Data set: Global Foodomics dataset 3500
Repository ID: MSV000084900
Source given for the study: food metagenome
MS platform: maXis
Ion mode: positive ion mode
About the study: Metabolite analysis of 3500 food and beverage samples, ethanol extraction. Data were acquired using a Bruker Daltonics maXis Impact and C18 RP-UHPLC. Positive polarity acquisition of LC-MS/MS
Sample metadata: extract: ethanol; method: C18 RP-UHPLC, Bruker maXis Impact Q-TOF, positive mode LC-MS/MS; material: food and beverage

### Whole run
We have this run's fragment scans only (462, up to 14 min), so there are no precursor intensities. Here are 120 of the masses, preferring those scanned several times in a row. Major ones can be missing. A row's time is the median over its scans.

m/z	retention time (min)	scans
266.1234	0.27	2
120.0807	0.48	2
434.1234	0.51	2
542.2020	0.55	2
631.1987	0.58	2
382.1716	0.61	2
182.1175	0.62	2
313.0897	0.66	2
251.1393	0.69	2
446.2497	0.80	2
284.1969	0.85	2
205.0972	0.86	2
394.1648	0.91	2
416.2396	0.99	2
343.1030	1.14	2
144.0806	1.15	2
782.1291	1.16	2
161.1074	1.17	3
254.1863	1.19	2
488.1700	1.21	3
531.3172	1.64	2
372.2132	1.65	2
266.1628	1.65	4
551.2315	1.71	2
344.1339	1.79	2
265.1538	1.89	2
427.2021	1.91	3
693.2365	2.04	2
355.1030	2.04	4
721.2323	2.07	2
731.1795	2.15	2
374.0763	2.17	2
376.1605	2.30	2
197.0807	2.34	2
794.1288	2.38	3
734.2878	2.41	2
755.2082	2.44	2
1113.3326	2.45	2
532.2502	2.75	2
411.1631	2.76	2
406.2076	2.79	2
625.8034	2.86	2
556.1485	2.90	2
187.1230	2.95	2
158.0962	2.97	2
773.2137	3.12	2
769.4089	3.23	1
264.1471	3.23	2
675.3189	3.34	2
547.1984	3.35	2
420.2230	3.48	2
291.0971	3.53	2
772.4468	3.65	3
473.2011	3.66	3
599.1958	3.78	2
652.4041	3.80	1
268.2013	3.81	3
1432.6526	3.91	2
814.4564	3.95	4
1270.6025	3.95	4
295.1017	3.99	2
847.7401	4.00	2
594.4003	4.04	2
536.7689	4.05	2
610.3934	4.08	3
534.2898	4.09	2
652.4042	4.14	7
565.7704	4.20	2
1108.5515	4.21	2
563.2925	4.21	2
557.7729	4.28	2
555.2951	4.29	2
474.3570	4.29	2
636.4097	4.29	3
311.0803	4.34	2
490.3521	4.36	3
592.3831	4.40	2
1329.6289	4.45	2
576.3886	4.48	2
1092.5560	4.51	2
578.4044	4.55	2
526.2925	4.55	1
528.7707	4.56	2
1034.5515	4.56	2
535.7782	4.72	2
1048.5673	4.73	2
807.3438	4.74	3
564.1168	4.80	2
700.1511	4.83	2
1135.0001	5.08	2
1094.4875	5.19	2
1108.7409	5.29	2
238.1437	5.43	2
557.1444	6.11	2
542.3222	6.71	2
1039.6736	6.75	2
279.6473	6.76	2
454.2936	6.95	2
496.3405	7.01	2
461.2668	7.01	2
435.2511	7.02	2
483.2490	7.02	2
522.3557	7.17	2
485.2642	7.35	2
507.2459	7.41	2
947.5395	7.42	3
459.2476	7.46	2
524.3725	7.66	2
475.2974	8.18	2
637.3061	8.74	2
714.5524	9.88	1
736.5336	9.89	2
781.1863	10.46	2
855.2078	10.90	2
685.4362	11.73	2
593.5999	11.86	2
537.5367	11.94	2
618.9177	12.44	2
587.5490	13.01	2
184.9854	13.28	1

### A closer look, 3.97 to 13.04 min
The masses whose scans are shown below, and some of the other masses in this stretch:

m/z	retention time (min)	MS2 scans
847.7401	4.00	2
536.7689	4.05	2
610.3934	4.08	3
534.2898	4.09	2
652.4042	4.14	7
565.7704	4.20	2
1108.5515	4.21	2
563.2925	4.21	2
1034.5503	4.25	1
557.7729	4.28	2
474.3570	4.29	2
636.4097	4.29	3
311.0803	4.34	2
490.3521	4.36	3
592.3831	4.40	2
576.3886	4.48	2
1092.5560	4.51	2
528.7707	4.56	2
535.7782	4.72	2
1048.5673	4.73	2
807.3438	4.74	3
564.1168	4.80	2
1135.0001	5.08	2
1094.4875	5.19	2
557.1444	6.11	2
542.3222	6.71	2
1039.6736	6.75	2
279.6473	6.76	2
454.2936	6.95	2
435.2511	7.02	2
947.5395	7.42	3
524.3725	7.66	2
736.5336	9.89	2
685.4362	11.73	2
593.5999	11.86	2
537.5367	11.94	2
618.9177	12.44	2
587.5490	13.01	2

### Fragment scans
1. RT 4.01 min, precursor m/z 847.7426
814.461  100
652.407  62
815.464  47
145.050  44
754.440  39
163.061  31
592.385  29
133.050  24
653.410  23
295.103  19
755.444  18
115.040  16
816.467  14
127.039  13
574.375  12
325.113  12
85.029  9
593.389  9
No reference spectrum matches. Formula: undetermined. By mass alone: 127.039 C6H7O3+, 115.040 C5H7O3+, 85.029 C4H5O2+.

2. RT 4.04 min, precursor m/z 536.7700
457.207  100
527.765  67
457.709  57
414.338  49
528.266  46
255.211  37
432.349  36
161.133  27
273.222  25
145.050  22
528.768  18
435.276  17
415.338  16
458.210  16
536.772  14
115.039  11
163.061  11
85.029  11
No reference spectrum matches. Formula: undetermined. By mass alone: 161.133 C12H17+, 115.039 C5H7O3+, 85.029 C4H5O2+.

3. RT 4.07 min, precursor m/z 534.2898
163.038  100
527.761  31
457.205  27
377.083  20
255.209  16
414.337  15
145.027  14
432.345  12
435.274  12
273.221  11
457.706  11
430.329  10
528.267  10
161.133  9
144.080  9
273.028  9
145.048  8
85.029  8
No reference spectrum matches. Formula: undetermined. By mass alone: 161.133 C12H17+, 144.080 C10H10N+, 85.029 C4H5O2+.

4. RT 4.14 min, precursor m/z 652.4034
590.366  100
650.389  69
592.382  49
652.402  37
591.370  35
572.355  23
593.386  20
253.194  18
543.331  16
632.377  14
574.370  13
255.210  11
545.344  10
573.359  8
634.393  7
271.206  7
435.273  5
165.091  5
Likely formula C35H57NO10 ([M+H]+, ion C35H58NO10+). A better scan would help confirm this. Confidence 0.78.
Assigned peaks:
165.091 C10H13O2+
253.194 C19H25+
255.210 C19H27+
271.206 C19H27O+
435.273 C25H39O6+
543.331 C32H47O7+
545.344 C32H49O7+
590.366 C33H52NO8+ (loss of C2H6O2)
592.382 C33H54NO8+ (loss of C2H4O2)
634.393 C35H56NO9+ (loss of H2O)
652.402 C35H58NO10+ precursor
Structure candidates for C35H57NO10 [M+H]+, most likely first:
CC(=O)OC1CC(CO)CNC12OC1CC3C4CCC5CC(OC6OC(CO)C(O)C(O)C6O)CCC5(C)C4CCC3(C)C1C2C (in silico): 15%
not listed: 85%

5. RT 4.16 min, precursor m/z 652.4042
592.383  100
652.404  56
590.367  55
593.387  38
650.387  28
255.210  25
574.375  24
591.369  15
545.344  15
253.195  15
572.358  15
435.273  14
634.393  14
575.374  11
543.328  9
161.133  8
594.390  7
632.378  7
Likely formula C35H57NO10 ([M+H]+, ion C35H58NO10+). A better scan would help confirm this. Confidence 0.81.
Assigned peaks:
161.133 C12H17+
253.195 C19H25+
255.210 C19H27+
435.273 C25H39O6+
543.328 C32H47O7+
545.344 C32H49O7+
572.358 C33H50NO7+
574.375 C33H52NO7+ (loss of C2H6O3)
590.367 C33H52NO8+ (loss of C2H6O2)
592.383 C33H54NO8+ (loss of C2H4O2)
634.393 C35H56NO9+ (loss of H2O)
652.404 C35H58NO10+ precursor
Structure candidates for C35H57NO10 [M+H]+, most likely first:
CC(=O)OC1CC(CO)CNC12OC1CC3C4CCC5CC(OC6OC(CO)C(O)C(O)C6O)CCC5(C)C4CCC3(C)C1C2C (in silico): 15%
not listed: 85%

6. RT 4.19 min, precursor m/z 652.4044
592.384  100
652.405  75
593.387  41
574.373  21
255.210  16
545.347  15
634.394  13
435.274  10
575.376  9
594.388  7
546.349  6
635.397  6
Likely formula C35H57NO10 ([M+H]+, ion C35H58NO10+). Confidence 0.87.
Assigned peaks:
255.210 C19H27+
435.274 C25H39O6+
545.347 C32H49O7+
574.373 C33H52NO7+ (loss of C2H6O3)
592.384 C33H54NO8+ (loss of C2H4O2)
634.394 C35H56NO9+ (loss of H2O)
652.405 C35H58NO10+ precursor
Structure candidates for C35H57NO10 [M+H]+, most likely first:
CC(=O)OC1CC(CO)CNC12OC1CC3C4CCC5CC(OC6OC(CO)C(O)C(O)C6O)CCC5(C)C4CCC3(C)C1C2C (in silico): 21%
not listed: 79%

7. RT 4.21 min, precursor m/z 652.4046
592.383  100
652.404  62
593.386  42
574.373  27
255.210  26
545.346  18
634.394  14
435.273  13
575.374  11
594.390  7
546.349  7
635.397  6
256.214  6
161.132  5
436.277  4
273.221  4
Likely formula C35H57NO10 ([M+H]+, ion C35H58NO10+). Confidence 0.87.
Assigned peaks:
161.132 C12H17+
255.210 C19H27+
273.221 C19H29O+
435.273 C25H39O6+
545.346 C32H49O7+
574.373 C33H52NO7+ (loss of C2H6O3)
592.383 C33H54NO8+ (loss of C2H4O2)
634.394 C35H56NO9+ (loss of H2O)
652.404 C35H58NO10+ precursor
Structure candidates for C35H57NO10 [M+H]+, most likely first:
CC(=O)OC1CC(CO)CNC12OC1CC3C4CCC5CC(OC6OC(CO)C(O)C(O)C6O)CCC5(C)C4CCC3(C)C1C2C (in silico): 21%
not listed: 79%

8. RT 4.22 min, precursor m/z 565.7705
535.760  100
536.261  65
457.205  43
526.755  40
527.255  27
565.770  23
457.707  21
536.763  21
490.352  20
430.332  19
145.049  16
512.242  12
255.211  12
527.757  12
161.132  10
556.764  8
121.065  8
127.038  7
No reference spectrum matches. Formula: undetermined. Precursor loses CH2O to 535.760. By mass alone: 161.132 C12H17+.

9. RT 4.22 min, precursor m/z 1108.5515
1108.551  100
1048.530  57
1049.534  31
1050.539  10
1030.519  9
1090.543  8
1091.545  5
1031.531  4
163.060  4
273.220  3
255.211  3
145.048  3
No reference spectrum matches. Formula: undetermined. Precursor loses H2O to 1090.543, C2H4O2 to 1048.530.

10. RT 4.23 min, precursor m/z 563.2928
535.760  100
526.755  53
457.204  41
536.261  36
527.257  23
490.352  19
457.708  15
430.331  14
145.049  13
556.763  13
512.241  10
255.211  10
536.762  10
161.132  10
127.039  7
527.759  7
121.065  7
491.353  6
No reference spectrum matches. Formula: undetermined. By mass alone: 161.132 C12H17+, 127.039 C6H7O3+.

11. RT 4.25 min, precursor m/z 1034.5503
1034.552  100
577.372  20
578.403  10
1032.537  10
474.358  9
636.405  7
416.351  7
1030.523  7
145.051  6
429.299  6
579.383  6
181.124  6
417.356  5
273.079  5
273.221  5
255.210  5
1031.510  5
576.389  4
Likely formula C50H83NO21 ([M+H]+, ion C50H84NO21+). A better scan would help confirm this. Confidence 0.71.
Assigned peaks:
255.210 C19H27+
273.079 C18H11NO2+•
273.221 C19H29O+
416.351 C27H46NO2+
417.356 C24H49O5+
429.299 C27H41O4+
474.358 C29H48NO4+
576.389 C33H54NO7+
577.372 C33H53O8+
578.403 C33H56NO7+
1034.552 C50H84NO21+ precursor
Structure candidates for C50H83NO21 [M+H]+, most likely first:
Tomatine, CC1CCC2(NC1)OC1CC3C4CCC5CC(OC6OC(CO)C(OC7OC(CO)C(O)C(OC8OCC(O)C(O)C8O)C7OC7OC(CO)C(O)C(O)C7O)C(O)C6O)CCC5(C)C4CCC3(C)C1C2C: 20%
CC1CCC2(NC1)OC1CC3C4CCC5CC(OC6OC(CO)C(OC7OC(CO)C(OC8OCC(O)C(O)C8O)C(O)C7OC7OC(CO)C(O)C(O)C7O)C(O)C6O)CCC5(C)C4CCC3(C)C1C2C: 3%
not listed: 77%

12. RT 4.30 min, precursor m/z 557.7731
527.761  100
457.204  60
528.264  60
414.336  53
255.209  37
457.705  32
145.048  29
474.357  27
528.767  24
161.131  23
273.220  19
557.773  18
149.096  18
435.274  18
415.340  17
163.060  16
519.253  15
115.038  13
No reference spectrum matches. Formula: undetermined. Precursor loses CH2O to 527.761. By mass alone: 149.096 C10H13O+, 115.038 C5H7O3+.

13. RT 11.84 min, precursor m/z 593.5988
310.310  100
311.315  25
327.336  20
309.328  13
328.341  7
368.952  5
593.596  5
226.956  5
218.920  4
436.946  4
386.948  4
Best ion formula, uncertain: C38H77N2O2+. A better scan would help confirm this. Confidence 0.71.
Assigned peaks:
310.310 C20H40NO+
327.336 C20H43N2O+
593.596 C38H77N2O2+ precursor
Structure candidates for C38H76N2O2 [M+H]+, most likely first:
CCCCCCCCCCCCCCCCCC(=O)NCCNC(=O)CCCCCCCCCCCCCCCCC: 27%
CC(C)CCCCCCCCCCCCCCC(=O)NCCNC(=O)CCCCCCCCCCCCCCC(C)C: 7%
not listed: 66%

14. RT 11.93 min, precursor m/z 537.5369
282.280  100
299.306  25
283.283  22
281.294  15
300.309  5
[M+H]+ of C34H68N2O2; a weak lead is N-[2-(hexadecanoylamino)ethyl]hexadecanamide, CCCCCCCCCCCCCCCC(=O)NCCNC(=O)CCCCCCCCCCCCCCC or something close to it. Confidence 0.68. Class: Fatty Acyls.
Assigned peaks:
281.294 C18H37N2+
282.280 C18H36NO+
299.306 C18H39N2O+

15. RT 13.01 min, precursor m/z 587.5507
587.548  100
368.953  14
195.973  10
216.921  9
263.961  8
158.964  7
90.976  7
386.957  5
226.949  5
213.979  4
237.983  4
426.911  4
Ion formula C36H72N2NaO2+; adduct and structure open. Another ion of the same compound would help confirm this.

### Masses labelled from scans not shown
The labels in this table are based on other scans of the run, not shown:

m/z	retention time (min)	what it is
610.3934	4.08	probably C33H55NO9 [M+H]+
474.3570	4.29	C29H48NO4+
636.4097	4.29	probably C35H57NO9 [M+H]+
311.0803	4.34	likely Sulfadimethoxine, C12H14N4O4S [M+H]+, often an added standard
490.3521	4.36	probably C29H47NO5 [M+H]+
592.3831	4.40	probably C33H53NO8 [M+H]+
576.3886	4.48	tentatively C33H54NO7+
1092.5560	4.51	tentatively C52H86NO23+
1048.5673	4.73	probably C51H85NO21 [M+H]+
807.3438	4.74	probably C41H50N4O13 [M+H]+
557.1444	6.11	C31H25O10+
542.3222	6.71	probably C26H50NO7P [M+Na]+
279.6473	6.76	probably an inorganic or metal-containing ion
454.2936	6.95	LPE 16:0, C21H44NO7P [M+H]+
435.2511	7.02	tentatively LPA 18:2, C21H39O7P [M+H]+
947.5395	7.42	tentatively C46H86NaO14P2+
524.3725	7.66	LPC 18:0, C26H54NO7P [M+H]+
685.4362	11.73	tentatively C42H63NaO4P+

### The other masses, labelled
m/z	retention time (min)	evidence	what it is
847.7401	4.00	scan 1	unassigned
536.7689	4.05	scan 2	unassigned
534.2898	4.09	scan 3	unassigned
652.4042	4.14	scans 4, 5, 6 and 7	probably C35H57NO10 [M+H]+
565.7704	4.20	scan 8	unassigned
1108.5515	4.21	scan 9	unassigned
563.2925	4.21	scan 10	unassigned
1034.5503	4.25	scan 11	probably C50H83NO21 [M+H]+
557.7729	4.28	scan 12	unassigned
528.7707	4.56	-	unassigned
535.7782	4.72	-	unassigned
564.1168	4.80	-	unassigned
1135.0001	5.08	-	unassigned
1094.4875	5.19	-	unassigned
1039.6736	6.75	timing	probably [2M+H]+ of the molecule that gives 542.3222 (C26H50NO7P)
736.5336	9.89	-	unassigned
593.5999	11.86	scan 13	tentatively C38H77N2O2+
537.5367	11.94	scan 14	tentatively N-[2-(hexadecanoylamino)ethyl]hexadecanamide or an isomer, C34H68N2O2 [M+H]+, usually a lab contaminant
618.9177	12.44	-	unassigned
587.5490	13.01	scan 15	probably C36H72N2NaO2+

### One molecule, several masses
- At 6.71 min, 2 masses probably come from one molecule, C26H50NO7P: 542.3222 [M+Na]+ and 1039.6736 [2M+H]+.